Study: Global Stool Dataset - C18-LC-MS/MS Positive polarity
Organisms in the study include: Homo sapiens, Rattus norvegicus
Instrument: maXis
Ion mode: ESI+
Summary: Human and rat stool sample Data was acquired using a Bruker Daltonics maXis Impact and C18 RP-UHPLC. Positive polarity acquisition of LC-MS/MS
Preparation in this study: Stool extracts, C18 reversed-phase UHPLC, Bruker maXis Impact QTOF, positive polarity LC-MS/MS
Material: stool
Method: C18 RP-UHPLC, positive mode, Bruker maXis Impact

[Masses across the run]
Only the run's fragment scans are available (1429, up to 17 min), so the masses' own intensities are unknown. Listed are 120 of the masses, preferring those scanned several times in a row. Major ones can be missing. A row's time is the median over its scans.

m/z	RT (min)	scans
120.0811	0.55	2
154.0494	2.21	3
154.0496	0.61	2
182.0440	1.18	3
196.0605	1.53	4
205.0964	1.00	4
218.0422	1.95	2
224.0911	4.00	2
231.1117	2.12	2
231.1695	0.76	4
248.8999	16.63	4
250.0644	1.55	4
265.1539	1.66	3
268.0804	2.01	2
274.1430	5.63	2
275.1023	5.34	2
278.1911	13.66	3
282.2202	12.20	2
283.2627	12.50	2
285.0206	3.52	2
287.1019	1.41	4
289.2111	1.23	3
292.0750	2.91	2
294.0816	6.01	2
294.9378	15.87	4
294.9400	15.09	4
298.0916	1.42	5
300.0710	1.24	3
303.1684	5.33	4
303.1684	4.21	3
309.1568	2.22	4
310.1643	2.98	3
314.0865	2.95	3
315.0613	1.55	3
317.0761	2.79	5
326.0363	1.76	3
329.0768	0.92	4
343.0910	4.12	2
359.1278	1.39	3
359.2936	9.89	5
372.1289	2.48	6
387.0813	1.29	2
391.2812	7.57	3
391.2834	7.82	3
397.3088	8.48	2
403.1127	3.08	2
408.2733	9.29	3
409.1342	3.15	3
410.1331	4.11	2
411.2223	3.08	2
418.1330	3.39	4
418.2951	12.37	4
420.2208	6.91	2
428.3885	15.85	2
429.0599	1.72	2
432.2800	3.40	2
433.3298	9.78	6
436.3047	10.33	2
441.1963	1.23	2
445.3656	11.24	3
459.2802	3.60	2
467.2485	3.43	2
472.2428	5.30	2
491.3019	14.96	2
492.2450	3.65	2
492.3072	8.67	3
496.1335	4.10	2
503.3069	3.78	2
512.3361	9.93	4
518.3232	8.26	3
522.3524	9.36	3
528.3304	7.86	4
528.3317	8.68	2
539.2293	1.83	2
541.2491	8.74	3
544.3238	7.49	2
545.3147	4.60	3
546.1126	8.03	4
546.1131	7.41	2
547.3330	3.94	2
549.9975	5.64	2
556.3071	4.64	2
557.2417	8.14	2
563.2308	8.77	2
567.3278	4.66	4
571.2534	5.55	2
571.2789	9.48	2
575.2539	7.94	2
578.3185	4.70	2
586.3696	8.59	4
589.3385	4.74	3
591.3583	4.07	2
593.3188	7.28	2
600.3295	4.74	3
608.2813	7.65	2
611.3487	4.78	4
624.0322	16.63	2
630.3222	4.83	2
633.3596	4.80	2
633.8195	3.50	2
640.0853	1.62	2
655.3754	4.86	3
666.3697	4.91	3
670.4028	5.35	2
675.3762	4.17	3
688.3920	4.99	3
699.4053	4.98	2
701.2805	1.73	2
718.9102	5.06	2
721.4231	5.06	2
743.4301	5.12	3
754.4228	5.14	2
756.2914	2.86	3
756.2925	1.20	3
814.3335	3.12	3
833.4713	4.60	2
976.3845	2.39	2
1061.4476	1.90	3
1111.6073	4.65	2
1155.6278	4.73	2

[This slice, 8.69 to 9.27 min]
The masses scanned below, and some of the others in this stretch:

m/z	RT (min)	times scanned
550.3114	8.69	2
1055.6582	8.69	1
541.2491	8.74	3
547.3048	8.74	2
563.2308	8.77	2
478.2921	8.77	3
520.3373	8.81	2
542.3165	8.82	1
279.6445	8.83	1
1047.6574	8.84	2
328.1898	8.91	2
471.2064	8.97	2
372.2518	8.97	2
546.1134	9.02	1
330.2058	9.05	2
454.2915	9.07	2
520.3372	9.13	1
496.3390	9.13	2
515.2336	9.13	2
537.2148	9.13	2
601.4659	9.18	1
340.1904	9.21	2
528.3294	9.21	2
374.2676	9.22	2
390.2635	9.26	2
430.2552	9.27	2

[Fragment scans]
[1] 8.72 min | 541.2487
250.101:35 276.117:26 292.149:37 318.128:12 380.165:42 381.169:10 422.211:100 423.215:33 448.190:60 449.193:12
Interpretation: Ion formula C33H34FN2O4+; adduct and structure open. Likely class: Pyrroles.
Assigned peaks: 292.149 = C20H19FN+ | 276.117 = C19H15FN+ | 250.101 = C17H13FN+

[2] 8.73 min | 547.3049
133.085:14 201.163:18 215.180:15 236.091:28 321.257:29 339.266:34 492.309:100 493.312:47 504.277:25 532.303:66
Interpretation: Not annotated.

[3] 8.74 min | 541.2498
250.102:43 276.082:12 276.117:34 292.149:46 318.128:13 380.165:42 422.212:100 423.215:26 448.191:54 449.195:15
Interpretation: Ion formula C33H34FN2O4+; adduct and structure open.
Assigned peaks: 292.149 = C20H19FN+ | 276.117 = C19H15FN+ | 250.102 = C17H13FN+

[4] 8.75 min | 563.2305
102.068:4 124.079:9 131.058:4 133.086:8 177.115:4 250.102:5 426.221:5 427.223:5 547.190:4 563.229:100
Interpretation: Ion formula C33H33FN2NaO4+; adduct and structure open. Likely class: Pyrroles. This ion alone may not settle the call.

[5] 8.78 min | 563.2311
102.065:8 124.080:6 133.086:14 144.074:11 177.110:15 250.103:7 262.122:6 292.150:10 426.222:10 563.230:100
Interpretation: [M+Na]+ of C33H33FN2O4; best candidate, uncertain: atorvastatin lactone, CC(C)c1c(C(=O)Nc2ccccc2)c(-c2ccccc2)c(-c2ccc(F)cc2)n1CCC1CC(O)CC(=O)O1. Likely class: Pyrroles. This ion alone may not settle the call.

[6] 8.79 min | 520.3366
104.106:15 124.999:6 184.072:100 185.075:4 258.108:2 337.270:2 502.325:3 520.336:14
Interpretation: LPC 18:2, C26H50NO7P, [M+H]+; lysophosphatidylcholine by its class-specific fragments.
Assigned peaks: 520.336 = C26H51NO7P+ (precursor) | 184.072 = C5H15NO4P+ | 124.999 = C2H6O4P+ | 104.106 = C5H14NO+

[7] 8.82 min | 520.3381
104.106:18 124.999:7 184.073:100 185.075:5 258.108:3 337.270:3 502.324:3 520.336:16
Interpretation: [M+H]+ of LPC 18:2, C26H50NO7P (rule-based lipid annotation). The chain is known only by its carbons and double bonds.
Assigned peaks: 520.336 = C26H51NO7P+ (precursor) | 184.073 = C5H15NO4P+ | 124.999 = C2H6O4P+ | 104.106 = C5H14NO+

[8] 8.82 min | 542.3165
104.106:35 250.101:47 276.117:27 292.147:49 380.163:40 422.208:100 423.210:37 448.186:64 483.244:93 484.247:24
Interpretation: Comes out with scan 6, and the two masses fit one molecule, C26H50NO7P, as [M+H]+ there and [M+Na]+ here. Going by this scan only: Ion formula probably C28H49NO7P+. A better scan would help confirm this.

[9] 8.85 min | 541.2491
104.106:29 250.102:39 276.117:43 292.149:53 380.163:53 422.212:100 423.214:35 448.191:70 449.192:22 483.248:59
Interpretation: Appears at about the same time as scan 5, and together they fit one molecule, C33H33FN2O4, as [M+Na]+ there and [M+H]+ here. [M+H]+ of C33H33FN2O4, probably atorvastatin lactone, CC(C)c1c(C(=O)Nc2ccccc2)c(-c2ccccc2)c(-c2ccc(F)cc2)n1CCC1CC(O)CC(=O)O1. Likely class: Pyrroles.
Chance of each structure for C33H33FN2O4 [M+H]+: atorvastatin lactone, CC(C)c1c(C(=O)Nc2ccccc2)c(-c2ccccc2)c(-c2ccc(F)cc2)n1CCC1CC(O)CC(=O)O1 (0.73) | CC(C)c1c(C(=O)Nc2ccccc2)c(-c2ccccc2)c(-c2ccc(F)cc2)n1CCC(O)CC=CC(=O)O (0.09) | other (0.18)
Assigned peaks: 292.149 = C20H19FN+ | 276.117 = C19H15FN+ | 250.102 = C17H13FN+ | 104.106 = C5H14NO+

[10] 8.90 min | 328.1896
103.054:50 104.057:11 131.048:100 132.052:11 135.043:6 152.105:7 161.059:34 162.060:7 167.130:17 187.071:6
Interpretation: Ion formula C20H26NO3+; adduct and structure open. Likely class: Benzodioxoles.
Assigned peaks: 161.059 = C10H9O2+ | 152.105 = C9H14NO+ | 135.043 = C8H7O2+ | 131.048 = C9H7O+ | 103.054 = C8H7+

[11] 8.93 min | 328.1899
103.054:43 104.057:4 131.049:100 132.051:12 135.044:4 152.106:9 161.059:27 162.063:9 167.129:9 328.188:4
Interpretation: Ion formula C20H26NO3+; adduct and structure open. Likely class: Benzodioxoles.
Assigned peaks: 328.188 = C20H26NO3+ (precursor) | 161.059 = C10H9O2+ | 152.106 = C9H14NO+ | 135.044 = C8H7O2+ | 131.049 = C9H7O+ | 103.054 = C8H7+

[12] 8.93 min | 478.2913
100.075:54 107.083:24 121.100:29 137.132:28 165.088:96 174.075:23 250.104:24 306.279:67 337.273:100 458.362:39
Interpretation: Lipid: LPE 18:2 (C23H44NO7P, [M+H]+). The chain is known only by its carbons and double bonds.
Assigned peaks: 337.273 = C21H37O3+ | 306.279 = C20H36NO+ | 174.075 = C7H12NO4+ | 137.132 = C10H17+ | 121.100 = C9H13+ | 107.083 = C8H11+ | 100.075 = C5H10NO+

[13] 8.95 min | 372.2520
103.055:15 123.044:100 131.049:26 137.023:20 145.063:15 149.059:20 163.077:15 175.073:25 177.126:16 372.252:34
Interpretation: Ion formula C23H34NO3+; adduct and structure open.
Assigned peaks: 372.252 = C23H34NO3+ (precursor) | 177.126 = C12H17O+ | 175.073 = C11H11O2+ | 149.059 = C9H9O2+ | 145.063 = C10H9O+ | 137.023 = C7H5O3+ | 131.049 = C9H7O+ | 123.044 = C7H7O2+ | 103.055 = C8H7+

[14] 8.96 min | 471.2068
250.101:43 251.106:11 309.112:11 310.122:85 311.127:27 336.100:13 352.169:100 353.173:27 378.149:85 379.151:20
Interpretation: Likely formula C29H27FN2O3 ([M+H]+, ion C29H28FN2O3+). Likely class: Pyrroles.
Chance of each structure for C29H27FN2O3 [M+H]+: CC(C)c1c(C(=O)Nc2ccccc2)c(-c2ccccc2)c(-c2ccc(F)cc2)n1CCC(=O)O (in silico) (0.18) | other (0.82)
Assigned peaks: 250.101 = C17H13FN+

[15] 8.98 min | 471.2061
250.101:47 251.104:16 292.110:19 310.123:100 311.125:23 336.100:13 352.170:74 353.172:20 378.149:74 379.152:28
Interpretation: Likely formula C29H27FN2O3 ([M+H]+, ion C29H28FN2O3+). Likely class: Pyrroles.
Chance of each structure for C29H27FN2O3 [M+H]+: CC(C)c1c(C(=O)Nc2ccccc2)c(-c2ccccc2)c(-c2ccc(F)cc2)n1CCC(=O)O (in silico) (0.18) | other (0.82)
Assigned peaks: 250.101 = C17H13FN+

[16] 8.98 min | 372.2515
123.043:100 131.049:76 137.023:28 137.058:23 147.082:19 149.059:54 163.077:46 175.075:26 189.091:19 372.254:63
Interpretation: Ion formula C23H34NO3+; adduct and structure open. A better scan would help confirm this.
Assigned peaks: 372.254 = C23H34NO3+ (precursor) | 189.091 = C12H13O2+ | 175.075 = C11H11O2+ | 149.059 = C9H9O2+ | 137.058 = C8H9O2+ | 137.023 = C7H5O3+ | 131.049 = C9H7O+ | 123.043 = C7H7O2+

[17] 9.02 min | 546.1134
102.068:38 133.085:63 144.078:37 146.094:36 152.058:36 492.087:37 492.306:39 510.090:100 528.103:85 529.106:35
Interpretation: Ion formula probably C27H20N3O10+. A better scan would help confirm this.

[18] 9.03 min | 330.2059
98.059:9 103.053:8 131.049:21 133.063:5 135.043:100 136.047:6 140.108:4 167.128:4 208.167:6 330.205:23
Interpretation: Ion formula C20H28NO3+; adduct and structure open. Likely class: Benzodioxoles.
Assigned peaks: 330.205 = C20H28NO3+ (precursor) | 208.167 = C13H22NO+ | 135.043 = C8H7O2+ | 133.063 = C9H9O+ | 131.049 = C9H7O+ | 103.053 = C8H7+ | 98.059 = C5H8NO+

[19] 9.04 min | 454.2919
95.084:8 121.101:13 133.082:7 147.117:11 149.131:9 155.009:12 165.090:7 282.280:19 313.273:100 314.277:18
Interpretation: LPE 16:0, C21H44NO7P, [M+H]+; lysophosphatidylethanolamine by its class-specific fragments. The spectrum gives chain length, not branching or attachment site.
Assigned peaks: 313.273 = C19H37O3+ | 282.280 = C18H36NO+ | 165.090 = C10H13O2+ | 155.009 = C3H8O5P+ | 149.131 = C11H17+ | 147.117 = C11H15+ | 121.101 = C9H13+ | 95.084 = C7H11+

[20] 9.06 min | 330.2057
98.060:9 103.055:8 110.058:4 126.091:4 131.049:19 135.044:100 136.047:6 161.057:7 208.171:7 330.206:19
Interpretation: Ion formula C20H28NO3+; adduct and structure open. Likely class: Benzodioxoles.
Assigned peaks: 330.206 = C20H28NO3+ (precursor) | 208.171 = C13H22NO+ | 161.057 = C10H9O2+ | 135.044 = C8H7O2+ | 131.049 = C9H7O+ | 126.091 = C7H12NO+ | 103.055 = C8H7+ | 98.060 = C5H8NO+

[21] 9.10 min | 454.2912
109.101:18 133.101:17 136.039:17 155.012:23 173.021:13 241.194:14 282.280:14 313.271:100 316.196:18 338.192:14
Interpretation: Fragments are those of a lysophosphatidylethanolamine. Mass fits LPE 16:0, C21H44NO7P, as [M+H]+. The spectrum gives chain length, not branching or attachment site.
Assigned peaks: 313.271 = C19H37O3+ | 282.280 = C18H36NO+ | 241.194 = C18H25+ | 136.039 = C7H6NO2+ | 133.101 = C10H13+ | 109.101 = C8H13+

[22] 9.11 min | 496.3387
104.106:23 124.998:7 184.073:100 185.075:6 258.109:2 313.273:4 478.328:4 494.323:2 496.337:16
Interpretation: Fragments are those of a lysophosphatidylcholine. Mass fits LPC 16:0, C24H50NO7P, as [M+H]+. Branching and the place of the chain on the backbone are not determined.
Assigned peaks: 496.337 = C24H51NO7P+ (precursor) | 478.328 = C24H49NO6P+ loss of H2O | 124.998 = C2H6O4P+ | 104.106 = C5H14NO+

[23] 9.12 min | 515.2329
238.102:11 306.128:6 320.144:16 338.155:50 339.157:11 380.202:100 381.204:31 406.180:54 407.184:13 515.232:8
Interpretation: Likely formula C31H31FN2O4 ([M+H]+, ion C31H32FN2O4+).
Chance of each structure for C31H31FN2O4 [M+H]+: CC(C)c1c(C(=O)Nc2ccc(O)cc2)c(-c2ccccc2)c(-c2ccc(F)cc2)n1CCCCC(=O)O (in silico) (0.16) | other (0.84)
Assigned peaks: 515.232 = C31H32FN2O4+ (precursor) | 238.102 = C16H13FN+

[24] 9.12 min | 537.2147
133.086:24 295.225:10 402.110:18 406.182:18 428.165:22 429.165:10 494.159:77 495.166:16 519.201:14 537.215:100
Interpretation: Appears at about the same time as scan 23, and together they fit one molecule, C31H31FN2O4, as [M+H]+ there and [M+Na]+ here. That would make the ion C31H31FN2NaO4+.
Assigned peaks: 537.215 = C31H31FN2NaO4+ (precursor) | 519.201 = C31H29FN2NaO3+ loss of H2O | 495.166 = C28H25FN2NaO4+ loss of C3H6 | 429.165 = C29H23FNaO+

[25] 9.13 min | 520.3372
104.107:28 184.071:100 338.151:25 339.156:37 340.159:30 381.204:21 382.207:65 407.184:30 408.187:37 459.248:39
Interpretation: Ion formula probably C26H51NO7P+. Likely class: Glycerophospholipids.
Assigned peaks: 381.204 = C17H34O7P+ | 339.156 = C14H28O7P+ | 184.071 = C5H15NO4P+ | 104.107 = C5H14NO+

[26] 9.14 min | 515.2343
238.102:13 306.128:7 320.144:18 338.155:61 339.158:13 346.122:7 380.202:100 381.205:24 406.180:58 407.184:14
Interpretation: Likely formula C31H31FN2O4 ([M+H]+, ion C31H32FN2O4+).
Chance of each structure for C31H31FN2O4 [M+H]+: CC(C)c1c(C(=O)Nc2ccc(O)cc2)c(-c2ccccc2)c(-c2ccc(F)cc2)n1CCCCC(=O)O (in silico) (0.16) | other (0.84)
Assigned peaks: 346.122 = C22H17FNO2+ | 238.102 = C16H13FN+

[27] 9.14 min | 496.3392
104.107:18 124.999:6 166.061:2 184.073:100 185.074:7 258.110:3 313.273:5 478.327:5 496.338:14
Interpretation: lysophosphatidylcholine; LPC 16:0; C24H50NO7P; [M+H]+.
Assigned peaks: 496.338 = C24H51NO7P+ (precursor) | 478.327 = C24H49NO6P+ loss of H2O | 313.273 = C19H37O3+ | 124.999 = C2H6O4P+ | 104.107 = C5H14NO+

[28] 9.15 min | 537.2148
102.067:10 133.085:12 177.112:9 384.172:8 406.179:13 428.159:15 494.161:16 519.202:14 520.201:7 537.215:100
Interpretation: Elutes with scan 23, and together they fit one molecule, C31H31FN2O4, as [M+H]+ there and [M+Na]+ here. The ion is then C31H31FN2NaO4+.
Assigned peaks: 537.215 = C31H31FN2NaO4+ (precursor) | 519.202 = C31H29FN2NaO3+ loss of H2O

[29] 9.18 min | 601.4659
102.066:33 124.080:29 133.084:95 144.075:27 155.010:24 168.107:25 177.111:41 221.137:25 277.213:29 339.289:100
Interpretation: Ion formula probably C34H65O8+.
Assigned peaks: 339.289 = C21H39O3+ | 277.213 = C18H29O2+

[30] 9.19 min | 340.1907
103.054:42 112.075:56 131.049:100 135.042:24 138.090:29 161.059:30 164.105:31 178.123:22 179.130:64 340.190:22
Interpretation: Ion formula C21H26NO3+; adduct and structure open. Likely class: Benzodioxoles.
Assigned peaks: 340.190 = C21H26NO3+ (precursor) | 178.123 = C11H16NO+ | 164.105 = C10H14NO+ | 161.059 = C10H9O2+ | 138.090 = C8H12NO+ | 135.042 = C8H7O2+ | 131.049 = C9H7O+ | 112.075 = C6H10NO+ | 103.054 = C8H7+

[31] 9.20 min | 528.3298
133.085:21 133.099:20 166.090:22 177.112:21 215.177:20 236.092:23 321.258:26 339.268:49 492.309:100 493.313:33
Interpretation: Ion formula probably C28H50NO6S+. A better scan would help confirm this.
Assigned peaks: 492.309 = C28H46NO4S+ loss of 2 H2O | 339.268 = C21H39OS+ | 321.258 = C21H37S+ | 215.177 = C16H23+ | 166.090 = C6H16NO2S+

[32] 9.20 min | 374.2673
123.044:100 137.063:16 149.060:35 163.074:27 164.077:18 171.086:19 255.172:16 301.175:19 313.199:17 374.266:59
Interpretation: Ion formula probably C23H36NO3+.
Assigned peaks: 374.266 = C23H36NO3+ (precursor) | 255.172 = C18H23O+ | 163.074 = C10H11O2+ | 149.060 = C9H9O2+ | 123.044 = C7H7O2+

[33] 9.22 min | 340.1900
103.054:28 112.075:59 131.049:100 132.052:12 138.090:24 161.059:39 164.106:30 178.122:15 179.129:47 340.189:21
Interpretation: Ion formula C21H26NO3+; adduct and structure open. Likely class: Benzodioxoles.
Assigned peaks: 340.189 = C21H26NO3+ (precursor) | 178.122 = C11H16NO+ | 164.106 = C10H14NO+ | 161.059 = C10H9O2+ | 138.090 = C8H12NO+ | 131.049 = C9H7O+ | 112.075 = C6H10NO+ | 103.054 = C8H7+

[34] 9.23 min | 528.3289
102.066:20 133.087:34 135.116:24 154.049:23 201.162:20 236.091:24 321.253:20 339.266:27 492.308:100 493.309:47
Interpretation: Ion formula probably C28H50NO6S+. A better scan would help confirm this.
Assigned peaks: 492.308 = C28H46NO4S+ loss of 2 H2O | 236.091 = C12H14NO4+ | 201.162 = C15H21+ | 154.049 = C7H8NO3+ | 135.116 = C10H15+

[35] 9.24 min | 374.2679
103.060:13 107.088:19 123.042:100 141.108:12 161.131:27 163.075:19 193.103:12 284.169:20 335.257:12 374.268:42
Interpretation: Ion formula probably C23H36NO3+.

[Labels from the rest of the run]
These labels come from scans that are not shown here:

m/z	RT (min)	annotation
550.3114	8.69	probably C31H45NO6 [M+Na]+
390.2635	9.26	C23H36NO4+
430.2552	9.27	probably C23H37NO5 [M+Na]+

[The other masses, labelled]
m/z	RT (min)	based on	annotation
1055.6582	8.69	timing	probably [2M+H]+ of the molecule that gives 550.3114 (C31H45NO6)
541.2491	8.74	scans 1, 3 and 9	likely atorvastatin lactone, C33H33FN2O4 [M+H]+
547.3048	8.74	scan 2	unknown
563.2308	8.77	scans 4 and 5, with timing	probably [M+Na]+ of the molecule that gives 541.2491 (likely atorvastatin lactone)
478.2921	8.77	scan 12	LPE 18:2, C23H44NO7P [M+H]+
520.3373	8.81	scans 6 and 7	LPC 18:2, C26H50NO7P [M+H]+
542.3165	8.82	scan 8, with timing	tentatively C28H49NO7P+, though it may just be [M+Na]+ of the molecule that gives 520.3373 (LPC 18:2)
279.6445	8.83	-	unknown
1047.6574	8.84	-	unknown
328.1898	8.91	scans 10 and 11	C20H26NO3+
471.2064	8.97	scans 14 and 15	probably C29H27FN2O3 [M+H]+
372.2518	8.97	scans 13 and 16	C23H34NO3+
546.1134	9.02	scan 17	tentatively C27H20N3O10+
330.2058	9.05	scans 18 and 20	C20H28NO3+
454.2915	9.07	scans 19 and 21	LPE 16:0, C21H44NO7P [M+H]+
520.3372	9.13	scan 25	tentatively C26H51NO7P+
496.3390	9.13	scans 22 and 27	LPC 16:0, C24H50NO7P [M+H]+
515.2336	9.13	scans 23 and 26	probably C31H31FN2O4 [M+H]+
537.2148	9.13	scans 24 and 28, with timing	probably [M+Na]+ of the molecule that gives 515.2336 (C31H31FN2O4)
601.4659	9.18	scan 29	tentatively C34H65O8+
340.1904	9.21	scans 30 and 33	C21H26NO3+
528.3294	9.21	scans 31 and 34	tentatively C28H50NO6S+
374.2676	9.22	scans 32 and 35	tentatively C23H36NO3+

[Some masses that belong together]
- At 8.69 min, 2 masses probably come from one molecule, C31H45NO6: 550.3114 [M+Na]+ and 1055.6582 [2M+H]+.
- At 8.74 min, 2 masses probably come from one molecule, likely atorvastatin lactone (C33H33FN2O4): 541.2491 [M+H]+ and 563.2308 [M+Na]+.
- At 9.13 min, 2 masses probably come from one molecule, C31H31FN2O4: 515.2336 [M+H]+ and 537.2148 [M+Na]+.